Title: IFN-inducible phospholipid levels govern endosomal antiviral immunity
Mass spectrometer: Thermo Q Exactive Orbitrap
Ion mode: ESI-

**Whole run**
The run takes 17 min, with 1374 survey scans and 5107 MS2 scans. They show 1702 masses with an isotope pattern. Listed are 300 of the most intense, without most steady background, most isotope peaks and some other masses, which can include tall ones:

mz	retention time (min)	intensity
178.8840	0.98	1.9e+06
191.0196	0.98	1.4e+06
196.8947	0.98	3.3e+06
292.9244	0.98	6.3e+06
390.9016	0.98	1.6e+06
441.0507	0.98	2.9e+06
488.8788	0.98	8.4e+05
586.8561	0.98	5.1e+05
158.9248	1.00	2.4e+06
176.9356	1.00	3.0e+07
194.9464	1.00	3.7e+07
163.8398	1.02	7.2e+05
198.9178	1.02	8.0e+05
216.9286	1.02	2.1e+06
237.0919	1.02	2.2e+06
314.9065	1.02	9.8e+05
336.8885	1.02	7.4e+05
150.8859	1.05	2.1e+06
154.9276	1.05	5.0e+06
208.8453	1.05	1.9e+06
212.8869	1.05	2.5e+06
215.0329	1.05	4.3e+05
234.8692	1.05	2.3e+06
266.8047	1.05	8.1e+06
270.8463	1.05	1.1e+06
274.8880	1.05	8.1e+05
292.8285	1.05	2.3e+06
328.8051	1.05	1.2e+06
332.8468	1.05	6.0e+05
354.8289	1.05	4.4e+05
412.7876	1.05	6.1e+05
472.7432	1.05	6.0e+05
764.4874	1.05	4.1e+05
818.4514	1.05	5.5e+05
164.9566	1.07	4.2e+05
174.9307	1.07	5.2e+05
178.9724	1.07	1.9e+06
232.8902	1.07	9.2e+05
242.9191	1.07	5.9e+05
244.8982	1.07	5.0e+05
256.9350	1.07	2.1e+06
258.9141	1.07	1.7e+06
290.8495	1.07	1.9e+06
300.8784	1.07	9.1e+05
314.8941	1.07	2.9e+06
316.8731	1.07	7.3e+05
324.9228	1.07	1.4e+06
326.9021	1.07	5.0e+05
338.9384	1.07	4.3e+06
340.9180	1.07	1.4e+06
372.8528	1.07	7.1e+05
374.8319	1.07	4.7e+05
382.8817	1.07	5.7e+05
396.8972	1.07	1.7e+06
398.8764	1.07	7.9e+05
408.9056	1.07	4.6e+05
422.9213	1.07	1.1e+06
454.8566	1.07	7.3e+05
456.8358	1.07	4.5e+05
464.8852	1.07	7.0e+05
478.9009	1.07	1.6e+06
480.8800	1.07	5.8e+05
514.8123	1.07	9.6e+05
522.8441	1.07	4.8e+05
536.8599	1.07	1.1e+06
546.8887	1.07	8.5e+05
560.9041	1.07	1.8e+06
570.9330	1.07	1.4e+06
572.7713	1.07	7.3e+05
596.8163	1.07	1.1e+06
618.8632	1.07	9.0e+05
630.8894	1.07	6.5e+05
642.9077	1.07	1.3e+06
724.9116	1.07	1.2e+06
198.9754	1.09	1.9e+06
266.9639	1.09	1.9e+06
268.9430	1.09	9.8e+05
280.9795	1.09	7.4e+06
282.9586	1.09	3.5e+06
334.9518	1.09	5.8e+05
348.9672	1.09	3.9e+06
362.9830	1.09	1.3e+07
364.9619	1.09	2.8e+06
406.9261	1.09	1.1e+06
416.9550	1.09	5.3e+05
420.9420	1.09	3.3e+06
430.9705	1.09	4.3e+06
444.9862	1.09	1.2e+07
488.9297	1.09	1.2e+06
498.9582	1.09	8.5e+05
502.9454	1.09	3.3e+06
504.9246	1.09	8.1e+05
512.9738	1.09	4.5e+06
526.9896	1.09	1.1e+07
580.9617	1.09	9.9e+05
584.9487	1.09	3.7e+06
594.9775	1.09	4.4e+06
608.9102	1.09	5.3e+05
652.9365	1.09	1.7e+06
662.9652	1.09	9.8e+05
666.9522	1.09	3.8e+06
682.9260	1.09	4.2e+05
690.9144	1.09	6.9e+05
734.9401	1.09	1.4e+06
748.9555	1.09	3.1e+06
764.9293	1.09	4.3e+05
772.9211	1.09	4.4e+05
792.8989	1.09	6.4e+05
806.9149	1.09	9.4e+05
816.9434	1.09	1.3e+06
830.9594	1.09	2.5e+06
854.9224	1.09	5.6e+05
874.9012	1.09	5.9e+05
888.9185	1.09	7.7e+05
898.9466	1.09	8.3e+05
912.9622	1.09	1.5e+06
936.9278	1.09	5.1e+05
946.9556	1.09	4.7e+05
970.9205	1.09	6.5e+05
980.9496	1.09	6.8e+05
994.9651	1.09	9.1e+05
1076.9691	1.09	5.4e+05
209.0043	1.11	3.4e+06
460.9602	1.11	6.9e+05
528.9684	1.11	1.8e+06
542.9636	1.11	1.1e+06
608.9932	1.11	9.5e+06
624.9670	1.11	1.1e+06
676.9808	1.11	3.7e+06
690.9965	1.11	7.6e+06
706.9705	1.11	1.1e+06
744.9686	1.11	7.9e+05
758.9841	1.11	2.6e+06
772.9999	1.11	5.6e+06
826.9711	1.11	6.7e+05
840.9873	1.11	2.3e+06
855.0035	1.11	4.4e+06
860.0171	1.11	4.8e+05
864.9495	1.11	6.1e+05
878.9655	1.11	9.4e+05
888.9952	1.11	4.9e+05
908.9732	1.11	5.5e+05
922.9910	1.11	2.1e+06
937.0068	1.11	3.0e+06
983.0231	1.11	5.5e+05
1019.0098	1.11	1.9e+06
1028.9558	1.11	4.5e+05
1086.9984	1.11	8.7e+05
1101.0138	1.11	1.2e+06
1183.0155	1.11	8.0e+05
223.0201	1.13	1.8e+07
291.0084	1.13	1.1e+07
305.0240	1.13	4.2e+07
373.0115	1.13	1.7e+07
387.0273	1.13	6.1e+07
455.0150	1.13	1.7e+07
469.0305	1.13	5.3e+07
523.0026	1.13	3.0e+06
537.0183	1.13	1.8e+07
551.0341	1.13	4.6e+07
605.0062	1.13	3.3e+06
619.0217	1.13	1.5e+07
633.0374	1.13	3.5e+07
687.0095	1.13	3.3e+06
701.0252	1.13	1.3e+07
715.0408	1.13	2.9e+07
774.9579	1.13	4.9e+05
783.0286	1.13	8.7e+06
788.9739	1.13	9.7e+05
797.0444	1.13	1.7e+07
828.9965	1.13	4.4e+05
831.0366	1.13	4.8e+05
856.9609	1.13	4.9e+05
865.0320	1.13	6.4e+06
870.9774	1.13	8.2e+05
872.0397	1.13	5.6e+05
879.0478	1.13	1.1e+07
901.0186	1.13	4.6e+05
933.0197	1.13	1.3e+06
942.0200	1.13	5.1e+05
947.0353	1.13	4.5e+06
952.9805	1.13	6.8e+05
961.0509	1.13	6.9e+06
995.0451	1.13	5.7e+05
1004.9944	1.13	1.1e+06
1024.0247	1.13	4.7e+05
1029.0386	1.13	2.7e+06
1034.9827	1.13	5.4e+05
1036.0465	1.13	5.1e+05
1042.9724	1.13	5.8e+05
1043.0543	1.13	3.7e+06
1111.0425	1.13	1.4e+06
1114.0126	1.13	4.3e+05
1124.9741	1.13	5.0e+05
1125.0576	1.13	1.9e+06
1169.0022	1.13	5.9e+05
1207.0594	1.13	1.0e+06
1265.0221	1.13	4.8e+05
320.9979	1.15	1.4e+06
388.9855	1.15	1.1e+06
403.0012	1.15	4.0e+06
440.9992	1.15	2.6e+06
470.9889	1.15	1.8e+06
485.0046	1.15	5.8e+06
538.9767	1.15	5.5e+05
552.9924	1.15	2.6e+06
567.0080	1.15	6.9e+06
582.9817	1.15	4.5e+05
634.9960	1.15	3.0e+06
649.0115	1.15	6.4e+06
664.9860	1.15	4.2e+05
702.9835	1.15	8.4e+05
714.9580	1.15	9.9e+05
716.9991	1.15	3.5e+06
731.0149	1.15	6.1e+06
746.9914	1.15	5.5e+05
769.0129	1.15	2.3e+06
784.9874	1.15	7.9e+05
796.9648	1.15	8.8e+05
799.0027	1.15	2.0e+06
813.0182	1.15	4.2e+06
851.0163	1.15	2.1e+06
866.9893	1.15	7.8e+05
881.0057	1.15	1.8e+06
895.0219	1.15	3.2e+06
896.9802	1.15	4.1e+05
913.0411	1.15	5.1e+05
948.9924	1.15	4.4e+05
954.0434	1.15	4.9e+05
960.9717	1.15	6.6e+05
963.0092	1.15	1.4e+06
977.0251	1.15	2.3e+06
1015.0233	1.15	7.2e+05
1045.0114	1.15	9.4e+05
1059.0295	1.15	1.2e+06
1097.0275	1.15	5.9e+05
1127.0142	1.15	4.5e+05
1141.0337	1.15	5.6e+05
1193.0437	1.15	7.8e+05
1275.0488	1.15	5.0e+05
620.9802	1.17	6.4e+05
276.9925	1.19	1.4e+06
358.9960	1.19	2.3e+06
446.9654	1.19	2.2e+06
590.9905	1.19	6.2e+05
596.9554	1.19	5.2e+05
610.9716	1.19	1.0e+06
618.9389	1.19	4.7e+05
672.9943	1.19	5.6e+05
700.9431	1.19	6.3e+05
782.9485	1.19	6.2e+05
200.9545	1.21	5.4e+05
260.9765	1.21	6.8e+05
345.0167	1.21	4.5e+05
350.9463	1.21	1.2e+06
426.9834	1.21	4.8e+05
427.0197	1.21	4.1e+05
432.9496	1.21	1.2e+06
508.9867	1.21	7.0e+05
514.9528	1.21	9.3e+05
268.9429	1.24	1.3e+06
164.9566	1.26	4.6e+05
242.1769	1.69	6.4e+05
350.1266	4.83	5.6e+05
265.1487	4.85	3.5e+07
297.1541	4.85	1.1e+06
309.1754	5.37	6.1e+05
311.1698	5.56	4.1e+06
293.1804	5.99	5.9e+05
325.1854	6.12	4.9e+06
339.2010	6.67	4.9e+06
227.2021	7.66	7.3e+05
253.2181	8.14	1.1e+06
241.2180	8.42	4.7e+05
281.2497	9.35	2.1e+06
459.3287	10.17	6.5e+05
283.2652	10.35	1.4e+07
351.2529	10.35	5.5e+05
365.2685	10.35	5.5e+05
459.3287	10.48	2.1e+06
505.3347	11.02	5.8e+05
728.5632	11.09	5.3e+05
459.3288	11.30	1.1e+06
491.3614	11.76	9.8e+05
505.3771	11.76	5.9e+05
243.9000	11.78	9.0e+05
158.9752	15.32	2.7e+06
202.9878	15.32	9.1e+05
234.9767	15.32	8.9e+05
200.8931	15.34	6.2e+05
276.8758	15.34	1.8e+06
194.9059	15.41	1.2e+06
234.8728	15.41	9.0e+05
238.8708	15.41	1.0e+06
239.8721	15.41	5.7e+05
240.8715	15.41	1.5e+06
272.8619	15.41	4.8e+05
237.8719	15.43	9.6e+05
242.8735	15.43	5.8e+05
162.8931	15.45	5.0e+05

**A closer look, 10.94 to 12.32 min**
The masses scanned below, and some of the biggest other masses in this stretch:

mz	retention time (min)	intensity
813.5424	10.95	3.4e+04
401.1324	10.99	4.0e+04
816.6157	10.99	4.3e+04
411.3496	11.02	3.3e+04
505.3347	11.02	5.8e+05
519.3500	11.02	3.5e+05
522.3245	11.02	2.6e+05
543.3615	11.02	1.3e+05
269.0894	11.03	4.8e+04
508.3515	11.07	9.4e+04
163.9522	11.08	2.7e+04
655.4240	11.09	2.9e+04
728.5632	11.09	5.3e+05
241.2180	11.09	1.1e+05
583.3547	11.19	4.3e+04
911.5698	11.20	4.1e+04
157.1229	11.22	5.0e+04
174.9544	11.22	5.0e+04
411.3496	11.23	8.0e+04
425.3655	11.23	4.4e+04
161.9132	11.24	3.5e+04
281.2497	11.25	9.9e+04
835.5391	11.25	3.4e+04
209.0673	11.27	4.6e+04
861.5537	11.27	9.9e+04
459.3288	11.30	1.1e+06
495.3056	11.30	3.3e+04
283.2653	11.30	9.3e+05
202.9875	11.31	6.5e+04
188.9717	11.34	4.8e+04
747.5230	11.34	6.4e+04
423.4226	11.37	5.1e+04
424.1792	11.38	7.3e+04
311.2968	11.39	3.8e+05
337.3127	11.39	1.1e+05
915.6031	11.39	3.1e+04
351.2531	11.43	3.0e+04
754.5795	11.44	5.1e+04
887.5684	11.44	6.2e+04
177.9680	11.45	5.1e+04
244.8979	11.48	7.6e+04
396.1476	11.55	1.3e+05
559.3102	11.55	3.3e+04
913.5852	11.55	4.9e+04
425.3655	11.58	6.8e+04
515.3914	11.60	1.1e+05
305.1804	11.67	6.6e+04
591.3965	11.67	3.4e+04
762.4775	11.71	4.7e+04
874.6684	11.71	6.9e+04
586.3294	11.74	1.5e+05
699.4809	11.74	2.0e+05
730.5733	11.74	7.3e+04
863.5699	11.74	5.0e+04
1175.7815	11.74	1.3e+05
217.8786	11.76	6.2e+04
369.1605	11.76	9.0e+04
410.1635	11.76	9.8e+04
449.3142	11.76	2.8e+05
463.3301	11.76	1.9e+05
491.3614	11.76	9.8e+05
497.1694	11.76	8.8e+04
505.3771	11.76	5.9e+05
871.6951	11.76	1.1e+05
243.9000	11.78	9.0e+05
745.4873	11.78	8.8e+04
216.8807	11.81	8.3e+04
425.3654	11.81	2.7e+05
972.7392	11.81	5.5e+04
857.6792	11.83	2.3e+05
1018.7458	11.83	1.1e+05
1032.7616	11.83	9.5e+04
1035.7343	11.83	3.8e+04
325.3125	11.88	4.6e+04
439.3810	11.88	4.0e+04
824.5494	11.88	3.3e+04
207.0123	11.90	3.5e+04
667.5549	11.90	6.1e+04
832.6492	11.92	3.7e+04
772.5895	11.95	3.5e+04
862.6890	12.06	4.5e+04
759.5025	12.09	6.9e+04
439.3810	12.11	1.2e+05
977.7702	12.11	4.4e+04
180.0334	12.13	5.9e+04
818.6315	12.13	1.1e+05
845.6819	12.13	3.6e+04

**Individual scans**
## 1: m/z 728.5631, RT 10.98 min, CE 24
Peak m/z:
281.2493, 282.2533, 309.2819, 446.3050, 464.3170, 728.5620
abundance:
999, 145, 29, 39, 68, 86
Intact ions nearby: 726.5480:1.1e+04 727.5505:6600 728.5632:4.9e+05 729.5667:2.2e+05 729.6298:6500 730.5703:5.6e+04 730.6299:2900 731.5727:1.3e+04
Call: Lipid PE O-36:2 (C41H80NO7P, [M-H]-), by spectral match. Sum composition; the individual chains are not resolved.
Annotated peaks:
  728.5620 precursor
  464.3170 C23H47NO6P-
  446.3050 C23H45NO5P-
  281.2493 C18H33O2-

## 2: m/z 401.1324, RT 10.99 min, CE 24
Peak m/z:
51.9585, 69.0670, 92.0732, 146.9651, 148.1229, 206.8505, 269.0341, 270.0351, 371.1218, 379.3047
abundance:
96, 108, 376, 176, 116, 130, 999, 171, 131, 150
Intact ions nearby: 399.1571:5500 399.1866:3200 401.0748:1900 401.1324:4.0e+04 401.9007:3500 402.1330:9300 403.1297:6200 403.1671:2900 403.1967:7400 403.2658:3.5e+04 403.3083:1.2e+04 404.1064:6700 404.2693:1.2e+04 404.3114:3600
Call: Losses from the precursor: CH2O to 371.1218.

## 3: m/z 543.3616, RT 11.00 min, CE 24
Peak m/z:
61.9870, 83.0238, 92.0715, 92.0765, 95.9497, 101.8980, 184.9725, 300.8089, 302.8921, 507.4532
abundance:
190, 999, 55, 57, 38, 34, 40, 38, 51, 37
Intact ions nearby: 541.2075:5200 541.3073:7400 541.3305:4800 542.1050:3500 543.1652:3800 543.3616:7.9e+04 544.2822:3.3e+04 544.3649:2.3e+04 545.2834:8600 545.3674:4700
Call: Not annotated.

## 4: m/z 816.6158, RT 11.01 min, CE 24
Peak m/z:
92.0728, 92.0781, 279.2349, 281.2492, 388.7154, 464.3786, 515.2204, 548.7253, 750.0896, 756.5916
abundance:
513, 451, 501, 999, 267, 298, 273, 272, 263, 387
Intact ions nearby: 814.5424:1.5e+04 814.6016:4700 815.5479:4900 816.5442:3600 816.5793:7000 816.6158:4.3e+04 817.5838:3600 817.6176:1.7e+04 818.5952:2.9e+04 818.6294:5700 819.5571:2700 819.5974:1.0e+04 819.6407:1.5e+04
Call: Probably PC O-36:2, C44H86NO7P, as [M+HCOO]-. Confidence 0.70.
Annotated peaks:
  756.5916 C43H83NO7P-
  464.3786 C28H50NO4-
  281.2492 C18H33O2-
  279.2349 C18H31O2-
  92.0728 C3H10NO2-

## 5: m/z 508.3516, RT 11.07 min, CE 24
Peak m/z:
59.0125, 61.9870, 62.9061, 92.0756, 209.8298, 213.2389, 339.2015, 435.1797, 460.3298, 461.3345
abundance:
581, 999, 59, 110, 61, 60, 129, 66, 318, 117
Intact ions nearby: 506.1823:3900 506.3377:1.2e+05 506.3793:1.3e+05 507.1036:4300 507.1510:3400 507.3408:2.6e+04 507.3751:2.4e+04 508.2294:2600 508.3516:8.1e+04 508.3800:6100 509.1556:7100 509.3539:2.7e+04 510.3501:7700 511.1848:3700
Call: Ranked ion formulas (unconfirmed): C25H50NO9-, score 0.23.

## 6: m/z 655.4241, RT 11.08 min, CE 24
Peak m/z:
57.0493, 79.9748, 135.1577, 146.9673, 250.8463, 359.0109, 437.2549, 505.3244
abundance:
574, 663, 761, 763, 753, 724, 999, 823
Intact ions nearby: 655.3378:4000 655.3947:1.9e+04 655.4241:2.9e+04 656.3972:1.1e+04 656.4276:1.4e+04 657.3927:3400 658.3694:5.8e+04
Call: Best ion formula, uncertain: C39H59O8-. A better scan would help confirm this. Much of the strong signal is not assigned to this ion.

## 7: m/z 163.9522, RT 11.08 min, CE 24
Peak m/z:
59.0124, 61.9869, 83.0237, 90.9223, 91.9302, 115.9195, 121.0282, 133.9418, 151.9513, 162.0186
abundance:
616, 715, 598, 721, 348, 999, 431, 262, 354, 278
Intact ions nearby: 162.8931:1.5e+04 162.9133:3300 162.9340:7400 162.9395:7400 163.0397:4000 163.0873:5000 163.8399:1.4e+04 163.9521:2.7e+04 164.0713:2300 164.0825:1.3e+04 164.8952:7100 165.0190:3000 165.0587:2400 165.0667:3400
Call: Reads as inorganic or metal-containing ion. Confidence 0.80. The spectrum may be mixed.

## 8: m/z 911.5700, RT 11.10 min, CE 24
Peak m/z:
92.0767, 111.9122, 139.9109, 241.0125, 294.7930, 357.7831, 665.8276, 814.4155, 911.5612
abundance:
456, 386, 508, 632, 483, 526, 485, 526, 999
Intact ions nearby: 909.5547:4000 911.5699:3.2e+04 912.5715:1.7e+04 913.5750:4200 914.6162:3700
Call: Best ion formula, uncertain: C49H84O13P-. A better scan would help confirm this. Much of the strong signal is not assigned to this ion.

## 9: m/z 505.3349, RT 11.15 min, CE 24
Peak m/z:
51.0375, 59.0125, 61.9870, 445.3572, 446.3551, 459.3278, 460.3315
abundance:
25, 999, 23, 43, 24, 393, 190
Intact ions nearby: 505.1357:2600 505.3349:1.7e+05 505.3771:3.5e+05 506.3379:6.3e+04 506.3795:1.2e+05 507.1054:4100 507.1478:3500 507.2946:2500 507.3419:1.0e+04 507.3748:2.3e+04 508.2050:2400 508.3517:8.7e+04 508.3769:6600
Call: Ranked ion formulas (unconfirmed): C26H50O7P-, score 0.14. Losses from the precursor: CH2O2 to 459.3278. The spectrum may be mixed.

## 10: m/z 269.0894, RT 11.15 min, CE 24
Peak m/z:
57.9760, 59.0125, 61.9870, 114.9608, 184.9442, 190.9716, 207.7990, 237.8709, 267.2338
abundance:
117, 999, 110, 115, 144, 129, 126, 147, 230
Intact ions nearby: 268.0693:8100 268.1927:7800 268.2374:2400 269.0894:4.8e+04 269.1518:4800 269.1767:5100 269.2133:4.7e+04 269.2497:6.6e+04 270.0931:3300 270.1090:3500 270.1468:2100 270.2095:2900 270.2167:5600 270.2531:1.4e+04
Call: Ranked ion formulas (unconfirmed): C10H13N4O5-, score 0.18; C9H17O9-, score 0.12. The spectrum may be mixed.

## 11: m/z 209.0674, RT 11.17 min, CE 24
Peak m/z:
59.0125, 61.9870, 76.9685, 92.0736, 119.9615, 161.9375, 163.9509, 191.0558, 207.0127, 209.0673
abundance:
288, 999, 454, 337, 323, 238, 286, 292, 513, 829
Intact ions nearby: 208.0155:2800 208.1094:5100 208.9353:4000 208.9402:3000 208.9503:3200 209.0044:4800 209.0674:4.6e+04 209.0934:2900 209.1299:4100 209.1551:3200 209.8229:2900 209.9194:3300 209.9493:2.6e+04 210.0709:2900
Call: Losses from the precursor: H2O to 191.0558.

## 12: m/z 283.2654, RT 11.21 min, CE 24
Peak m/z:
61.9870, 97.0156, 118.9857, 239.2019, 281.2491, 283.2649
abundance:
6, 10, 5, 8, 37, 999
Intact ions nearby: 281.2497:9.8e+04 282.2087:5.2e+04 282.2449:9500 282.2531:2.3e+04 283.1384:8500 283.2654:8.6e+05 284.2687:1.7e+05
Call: The ion is C18H35O2-. May be an in-source fragment.

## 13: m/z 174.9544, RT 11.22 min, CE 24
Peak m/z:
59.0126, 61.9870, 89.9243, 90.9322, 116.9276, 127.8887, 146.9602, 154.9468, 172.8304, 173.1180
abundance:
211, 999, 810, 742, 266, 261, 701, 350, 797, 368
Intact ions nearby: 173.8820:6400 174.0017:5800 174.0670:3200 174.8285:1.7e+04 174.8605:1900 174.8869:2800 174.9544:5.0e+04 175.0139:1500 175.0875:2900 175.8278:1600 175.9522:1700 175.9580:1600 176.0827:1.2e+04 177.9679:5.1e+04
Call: Reads as inorganic or metal-containing ion. Confidence 0.80.

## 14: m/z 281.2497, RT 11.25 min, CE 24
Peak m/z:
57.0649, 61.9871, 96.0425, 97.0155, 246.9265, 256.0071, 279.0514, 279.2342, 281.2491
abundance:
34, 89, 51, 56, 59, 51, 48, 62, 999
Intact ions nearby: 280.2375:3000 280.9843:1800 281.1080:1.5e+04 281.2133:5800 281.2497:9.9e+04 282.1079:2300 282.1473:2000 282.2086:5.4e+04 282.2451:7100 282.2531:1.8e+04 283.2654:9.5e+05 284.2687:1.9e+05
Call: Best ion formula, uncertain: C18H33O2-. A better scan would help confirm this.

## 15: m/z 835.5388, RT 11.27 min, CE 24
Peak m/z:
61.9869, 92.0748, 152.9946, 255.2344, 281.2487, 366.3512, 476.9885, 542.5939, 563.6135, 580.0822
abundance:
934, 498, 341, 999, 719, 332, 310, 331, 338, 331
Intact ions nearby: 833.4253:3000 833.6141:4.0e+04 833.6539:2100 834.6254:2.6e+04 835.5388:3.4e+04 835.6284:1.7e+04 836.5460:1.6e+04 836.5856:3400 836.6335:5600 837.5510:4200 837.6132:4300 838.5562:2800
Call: Best ion formula, uncertain: C43H80O13P-. Confidence 0.55.
Annotated peaks:
  281.2487 C18H33O2-
  255.2344 C16H31O2-

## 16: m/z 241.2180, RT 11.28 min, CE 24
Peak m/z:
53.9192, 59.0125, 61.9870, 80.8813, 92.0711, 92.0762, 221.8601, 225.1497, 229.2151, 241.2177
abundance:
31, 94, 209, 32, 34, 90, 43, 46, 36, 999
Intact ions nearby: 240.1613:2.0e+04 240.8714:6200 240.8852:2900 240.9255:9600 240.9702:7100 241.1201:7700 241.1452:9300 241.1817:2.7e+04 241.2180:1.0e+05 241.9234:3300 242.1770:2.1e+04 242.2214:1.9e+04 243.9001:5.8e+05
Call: No confident match or formula.

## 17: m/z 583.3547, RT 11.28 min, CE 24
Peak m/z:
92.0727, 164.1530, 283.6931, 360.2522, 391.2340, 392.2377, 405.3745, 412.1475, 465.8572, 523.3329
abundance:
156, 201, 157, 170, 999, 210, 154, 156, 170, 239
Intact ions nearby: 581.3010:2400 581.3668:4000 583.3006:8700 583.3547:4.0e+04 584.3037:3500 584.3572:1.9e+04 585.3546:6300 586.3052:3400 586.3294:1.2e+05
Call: Losses from the precursor: C2H4O2 to 523.3329.

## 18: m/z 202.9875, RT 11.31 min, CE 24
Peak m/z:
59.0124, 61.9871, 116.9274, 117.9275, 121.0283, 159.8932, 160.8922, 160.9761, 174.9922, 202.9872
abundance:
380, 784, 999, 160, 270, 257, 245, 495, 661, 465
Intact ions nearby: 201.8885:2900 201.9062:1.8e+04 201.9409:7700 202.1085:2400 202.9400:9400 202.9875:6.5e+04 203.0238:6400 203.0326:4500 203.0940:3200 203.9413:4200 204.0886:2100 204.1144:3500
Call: Reads as inorganic or metal-containing ion. A better scan would help confirm this. Confidence 0.78.

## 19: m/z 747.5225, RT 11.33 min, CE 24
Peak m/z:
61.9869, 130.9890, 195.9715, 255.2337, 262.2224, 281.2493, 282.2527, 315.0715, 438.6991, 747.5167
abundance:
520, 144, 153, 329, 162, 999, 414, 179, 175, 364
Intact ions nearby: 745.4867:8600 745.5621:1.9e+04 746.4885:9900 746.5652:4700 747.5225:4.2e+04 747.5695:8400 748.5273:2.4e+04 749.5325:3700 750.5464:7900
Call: Best ion formula, uncertain: C40H76O10P-.

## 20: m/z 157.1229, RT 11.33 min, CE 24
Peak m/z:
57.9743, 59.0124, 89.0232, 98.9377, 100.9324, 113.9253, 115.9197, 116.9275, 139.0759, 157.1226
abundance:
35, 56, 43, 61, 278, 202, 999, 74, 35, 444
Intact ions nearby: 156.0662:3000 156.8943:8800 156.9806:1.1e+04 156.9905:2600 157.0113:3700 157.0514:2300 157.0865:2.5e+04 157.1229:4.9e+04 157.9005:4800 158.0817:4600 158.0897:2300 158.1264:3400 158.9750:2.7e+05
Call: Best ion formula, uncertain: C9H17O2-. Much of the strong signal is not assigned to this ion. The spectrum may be mixed.

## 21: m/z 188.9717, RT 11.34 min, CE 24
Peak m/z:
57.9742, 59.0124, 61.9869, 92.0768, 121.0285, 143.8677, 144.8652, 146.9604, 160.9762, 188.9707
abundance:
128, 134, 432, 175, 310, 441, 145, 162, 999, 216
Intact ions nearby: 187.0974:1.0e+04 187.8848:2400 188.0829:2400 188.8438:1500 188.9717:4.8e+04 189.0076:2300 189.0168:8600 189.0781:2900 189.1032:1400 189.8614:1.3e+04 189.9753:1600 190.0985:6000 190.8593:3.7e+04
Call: Losses from the precursor: CO to 160.9762, C2H2O to 146.9604.

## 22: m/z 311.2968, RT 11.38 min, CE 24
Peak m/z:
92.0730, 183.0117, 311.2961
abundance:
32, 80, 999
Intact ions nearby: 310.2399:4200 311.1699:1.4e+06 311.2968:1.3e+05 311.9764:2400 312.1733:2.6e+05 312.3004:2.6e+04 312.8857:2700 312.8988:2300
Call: Best ion formula, uncertain: C20H39O2-. May be an in-source fragment. The spectrum may be mixed.

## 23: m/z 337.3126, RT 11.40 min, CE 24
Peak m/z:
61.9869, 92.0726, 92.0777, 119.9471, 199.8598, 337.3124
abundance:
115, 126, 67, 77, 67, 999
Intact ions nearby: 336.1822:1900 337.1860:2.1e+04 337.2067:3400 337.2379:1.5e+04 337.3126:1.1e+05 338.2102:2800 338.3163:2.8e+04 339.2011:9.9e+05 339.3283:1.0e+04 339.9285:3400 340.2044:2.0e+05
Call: Best ion formula, uncertain: C22H41O2-. A better scan would help confirm this.

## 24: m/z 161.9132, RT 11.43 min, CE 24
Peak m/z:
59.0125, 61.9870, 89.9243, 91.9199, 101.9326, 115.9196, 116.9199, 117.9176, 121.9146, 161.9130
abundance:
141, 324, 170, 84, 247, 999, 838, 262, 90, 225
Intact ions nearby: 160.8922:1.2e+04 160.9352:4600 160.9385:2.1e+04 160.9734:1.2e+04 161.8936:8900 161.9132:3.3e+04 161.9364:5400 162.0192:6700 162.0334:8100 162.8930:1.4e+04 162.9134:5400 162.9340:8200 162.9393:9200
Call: Reads as inorganic or metal-containing ion. Confidence 0.80. The spectrum may be mixed.

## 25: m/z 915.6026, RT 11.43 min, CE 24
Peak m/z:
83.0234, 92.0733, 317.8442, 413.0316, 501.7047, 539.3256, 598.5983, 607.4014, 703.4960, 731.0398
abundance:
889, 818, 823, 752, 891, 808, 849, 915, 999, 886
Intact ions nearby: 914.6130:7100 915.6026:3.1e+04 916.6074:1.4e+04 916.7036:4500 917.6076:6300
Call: The ion is C56H83O10-. A better scan would help confirm this. Much of the strong signal is not assigned to this ion.

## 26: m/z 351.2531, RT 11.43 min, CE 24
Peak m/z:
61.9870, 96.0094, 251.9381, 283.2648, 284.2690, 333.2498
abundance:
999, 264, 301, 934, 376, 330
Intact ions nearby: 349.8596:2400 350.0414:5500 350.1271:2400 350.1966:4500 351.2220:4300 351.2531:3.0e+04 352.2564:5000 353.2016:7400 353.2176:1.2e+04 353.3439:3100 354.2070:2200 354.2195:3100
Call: Best ion formula, uncertain: C19H36NaO4-. This ion alone may not settle the call. Much of the strong signal is not assigned to this ion.

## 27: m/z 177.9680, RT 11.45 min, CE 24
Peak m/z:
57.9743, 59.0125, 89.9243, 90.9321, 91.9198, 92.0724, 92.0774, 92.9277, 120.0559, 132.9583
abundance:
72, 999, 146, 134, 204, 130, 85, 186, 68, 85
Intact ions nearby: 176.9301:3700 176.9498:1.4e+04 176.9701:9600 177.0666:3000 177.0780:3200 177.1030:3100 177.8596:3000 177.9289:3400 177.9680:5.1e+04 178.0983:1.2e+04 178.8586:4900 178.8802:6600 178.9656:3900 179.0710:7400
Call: Reads as inorganic or metal-containing ion. Confidence 0.80.

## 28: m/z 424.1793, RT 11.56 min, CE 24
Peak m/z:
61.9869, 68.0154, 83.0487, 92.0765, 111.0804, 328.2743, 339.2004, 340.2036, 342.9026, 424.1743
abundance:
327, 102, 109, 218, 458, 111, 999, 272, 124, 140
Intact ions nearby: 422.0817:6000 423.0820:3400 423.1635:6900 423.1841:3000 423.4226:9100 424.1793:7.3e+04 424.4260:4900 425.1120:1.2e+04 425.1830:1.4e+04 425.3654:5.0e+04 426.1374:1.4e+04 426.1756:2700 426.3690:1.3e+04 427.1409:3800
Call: Unassigned.

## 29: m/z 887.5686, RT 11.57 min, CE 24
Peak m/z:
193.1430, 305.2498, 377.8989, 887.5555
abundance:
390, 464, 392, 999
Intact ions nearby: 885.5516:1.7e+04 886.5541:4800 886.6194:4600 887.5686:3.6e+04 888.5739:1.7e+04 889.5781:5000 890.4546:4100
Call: The ion is C47H84O13P-. A better scan would help confirm this.

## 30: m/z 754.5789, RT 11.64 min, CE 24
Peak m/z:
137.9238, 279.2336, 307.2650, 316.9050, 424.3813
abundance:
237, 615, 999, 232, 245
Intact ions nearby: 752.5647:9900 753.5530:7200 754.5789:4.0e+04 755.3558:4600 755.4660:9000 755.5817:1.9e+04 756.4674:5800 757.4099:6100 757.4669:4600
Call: Ranked ion formulas (unconfirmed): C43H81NO7P-, score 0.50.

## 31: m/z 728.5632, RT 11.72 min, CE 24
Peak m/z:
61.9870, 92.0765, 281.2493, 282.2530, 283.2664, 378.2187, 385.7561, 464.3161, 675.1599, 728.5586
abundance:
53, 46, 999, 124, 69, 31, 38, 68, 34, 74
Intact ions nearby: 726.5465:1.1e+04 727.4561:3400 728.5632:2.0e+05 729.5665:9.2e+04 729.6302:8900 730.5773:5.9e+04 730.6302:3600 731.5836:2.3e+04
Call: Likely formula C41H80NO7P ([M-H]-, ion C41H79NO7P-). Confidence 0.95. Likely class: Glycerophospholipids.
Annotated peaks:
  728.5586 precursor
  464.3161 C23H47NO6P-
  283.2664 C18H35O2-
  281.2493 C18H33O2-

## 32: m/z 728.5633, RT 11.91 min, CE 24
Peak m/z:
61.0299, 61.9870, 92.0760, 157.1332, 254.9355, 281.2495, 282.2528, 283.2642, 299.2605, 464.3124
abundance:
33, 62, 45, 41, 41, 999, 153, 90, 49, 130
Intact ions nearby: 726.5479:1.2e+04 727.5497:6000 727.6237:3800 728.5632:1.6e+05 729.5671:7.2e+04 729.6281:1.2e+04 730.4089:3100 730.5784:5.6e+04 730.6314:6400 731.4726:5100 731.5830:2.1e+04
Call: Likely formula C41H80NO7P ([M-H]-, ion C41H79NO7P-). Confidence 0.97.
Annotated peaks:
  464.3124 C23H47NO6P-
  299.2605 C18H35O3-
  283.2642 C18H35O2-
  281.2495 C18H33O2-

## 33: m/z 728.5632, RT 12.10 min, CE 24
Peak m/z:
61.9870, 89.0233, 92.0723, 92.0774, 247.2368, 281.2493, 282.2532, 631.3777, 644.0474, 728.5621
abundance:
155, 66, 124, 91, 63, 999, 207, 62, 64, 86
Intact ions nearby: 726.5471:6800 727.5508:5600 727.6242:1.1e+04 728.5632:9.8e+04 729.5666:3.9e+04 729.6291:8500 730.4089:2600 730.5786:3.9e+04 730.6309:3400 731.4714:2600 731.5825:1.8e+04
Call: The ion is C41H79NO7P-. Confidence 0.96. Likely class: Glycerophospholipids. A better scan would help confirm this.
Annotated peaks:
  728.5621 precursor
  281.2493 C18H33O2-
  92.0723 C3H10NO2-
  89.0233 C3H5O3-

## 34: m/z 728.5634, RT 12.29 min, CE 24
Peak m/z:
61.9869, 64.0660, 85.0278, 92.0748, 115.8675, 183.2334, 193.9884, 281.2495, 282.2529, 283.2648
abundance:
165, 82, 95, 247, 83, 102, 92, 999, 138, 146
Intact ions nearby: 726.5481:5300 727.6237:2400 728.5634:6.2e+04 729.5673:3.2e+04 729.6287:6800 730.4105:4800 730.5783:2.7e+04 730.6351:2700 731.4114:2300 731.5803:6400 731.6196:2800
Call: The ion is C41H79NO7P-. Confidence 0.98. Likely class: Glycerophospholipids.
Annotated peaks:
  283.2648 C18H35O2-
  281.2495 C18H33O2-

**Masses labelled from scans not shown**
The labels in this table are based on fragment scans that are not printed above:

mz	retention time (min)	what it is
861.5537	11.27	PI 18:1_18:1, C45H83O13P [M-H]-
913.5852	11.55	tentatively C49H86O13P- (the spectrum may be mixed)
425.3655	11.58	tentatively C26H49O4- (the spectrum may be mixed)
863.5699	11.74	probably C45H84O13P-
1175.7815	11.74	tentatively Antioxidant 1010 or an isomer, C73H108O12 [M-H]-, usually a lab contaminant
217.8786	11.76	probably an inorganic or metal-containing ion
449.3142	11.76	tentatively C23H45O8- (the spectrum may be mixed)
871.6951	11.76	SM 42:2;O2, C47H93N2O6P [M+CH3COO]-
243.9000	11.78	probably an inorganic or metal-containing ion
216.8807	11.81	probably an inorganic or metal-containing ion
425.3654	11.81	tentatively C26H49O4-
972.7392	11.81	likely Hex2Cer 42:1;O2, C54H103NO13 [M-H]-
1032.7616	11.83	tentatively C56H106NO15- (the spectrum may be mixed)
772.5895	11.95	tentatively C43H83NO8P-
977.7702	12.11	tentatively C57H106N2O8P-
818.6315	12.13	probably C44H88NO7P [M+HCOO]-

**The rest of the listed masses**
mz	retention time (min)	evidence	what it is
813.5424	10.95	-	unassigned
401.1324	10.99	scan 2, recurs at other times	unassigned (perhaps background, or a peak's tail)
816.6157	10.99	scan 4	likely PC O-36:2, C44H86NO7P [M+HCOO]-
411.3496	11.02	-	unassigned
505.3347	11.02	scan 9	unassigned
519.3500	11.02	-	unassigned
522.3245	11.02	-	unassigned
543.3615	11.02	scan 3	unassigned
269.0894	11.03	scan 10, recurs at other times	unassigned (perhaps background, or a peak's tail)
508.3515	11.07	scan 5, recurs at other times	unassigned (perhaps background, or a peak's tail)
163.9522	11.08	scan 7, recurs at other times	probably an inorganic or metal-containing ion (perhaps background, or a peak's tail)
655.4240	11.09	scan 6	tentatively C39H59O8- (the spectrum may be mixed)
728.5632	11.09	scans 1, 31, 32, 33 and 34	putatively PE O-36:2, C41H80NO7P [M-H]-
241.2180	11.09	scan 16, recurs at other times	unassigned (perhaps background, or a peak's tail)
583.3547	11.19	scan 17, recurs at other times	unassigned (perhaps background, or a peak's tail)
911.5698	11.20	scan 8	tentatively C49H84O13P- (the spectrum may be mixed)
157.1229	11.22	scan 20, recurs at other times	tentatively C9H17O2- (the spectrum may be mixed) (perhaps background, or a peak's tail)
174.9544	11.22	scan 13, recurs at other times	probably an inorganic or metal-containing ion (perhaps background, or a peak's tail)
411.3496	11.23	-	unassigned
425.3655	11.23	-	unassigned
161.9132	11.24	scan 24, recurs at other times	probably an inorganic or metal-containing ion (perhaps background, or a peak's tail)
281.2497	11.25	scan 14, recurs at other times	tentatively C18H33O2- (perhaps background, or a peak's tail)
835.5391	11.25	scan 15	tentatively C43H80O13P-
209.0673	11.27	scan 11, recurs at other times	unassigned (perhaps background, or a peak's tail)
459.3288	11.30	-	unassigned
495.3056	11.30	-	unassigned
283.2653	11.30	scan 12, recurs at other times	probably C18H35O2- (perhaps background, or a peak's tail)
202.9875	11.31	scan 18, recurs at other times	probably an inorganic or metal-containing ion (perhaps background, or a peak's tail)
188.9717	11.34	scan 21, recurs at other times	unassigned (perhaps background, or a peak's tail)
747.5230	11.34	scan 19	tentatively C40H76O10P-
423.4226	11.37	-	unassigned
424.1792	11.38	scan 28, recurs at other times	unassigned (perhaps background, or a peak's tail)
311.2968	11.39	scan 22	tentatively C20H39O2- (the spectrum may be mixed)
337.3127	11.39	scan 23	tentatively C22H41O2-
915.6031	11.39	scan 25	probably C56H83O10- (the spectrum may be mixed)
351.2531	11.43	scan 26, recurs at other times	tentatively C19H36NaO4- (the spectrum may be mixed) (perhaps background, or a peak's tail)
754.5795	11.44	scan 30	unassigned
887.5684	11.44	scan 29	probably C47H84O13P-
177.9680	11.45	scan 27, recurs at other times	probably an inorganic or metal-containing ion (perhaps background, or a peak's tail)
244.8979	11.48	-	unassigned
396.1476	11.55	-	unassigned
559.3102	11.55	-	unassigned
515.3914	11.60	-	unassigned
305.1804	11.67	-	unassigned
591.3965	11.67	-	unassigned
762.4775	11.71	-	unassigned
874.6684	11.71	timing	probably [M+NO3]- of the molecule that gives 871.6951 (SM 42:2;O2)
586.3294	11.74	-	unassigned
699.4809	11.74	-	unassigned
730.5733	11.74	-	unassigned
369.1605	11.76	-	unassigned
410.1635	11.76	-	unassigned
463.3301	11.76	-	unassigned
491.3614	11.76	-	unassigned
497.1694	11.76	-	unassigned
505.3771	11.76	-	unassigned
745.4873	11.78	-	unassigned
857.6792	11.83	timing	probably [M+HCOO]- of the molecule that gives 871.6951 (SM 42:2;O2)
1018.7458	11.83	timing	probably [M+HCOO]- of the molecule that gives 972.7392 (likely Hex2Cer 42:1;O2)
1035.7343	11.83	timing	probably [M+NO3]- of the molecule that gives 972.7392 (likely Hex2Cer 42:1;O2)
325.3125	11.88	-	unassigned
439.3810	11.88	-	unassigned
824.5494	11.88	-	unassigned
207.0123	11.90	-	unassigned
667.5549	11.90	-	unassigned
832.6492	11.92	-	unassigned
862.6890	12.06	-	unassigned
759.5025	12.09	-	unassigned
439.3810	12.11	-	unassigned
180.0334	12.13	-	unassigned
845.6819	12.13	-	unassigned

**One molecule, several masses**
- At 11.76 min, 3 masses probably come from one molecule, SM 42:2;O2 (C47H93N2O6P): 871.6951 [M+CH3COO]-, 857.6792 [M+HCOO]- and 874.6684 [M+NO3]-.
- At 11.81 min, 3 masses probably come from one molecule, likely Hex2Cer 42:1;O2 (C54H103NO13): 972.7392 [M-H]-, 1018.7458 [M+HCOO]- and 1035.7343 [M+NO3]-.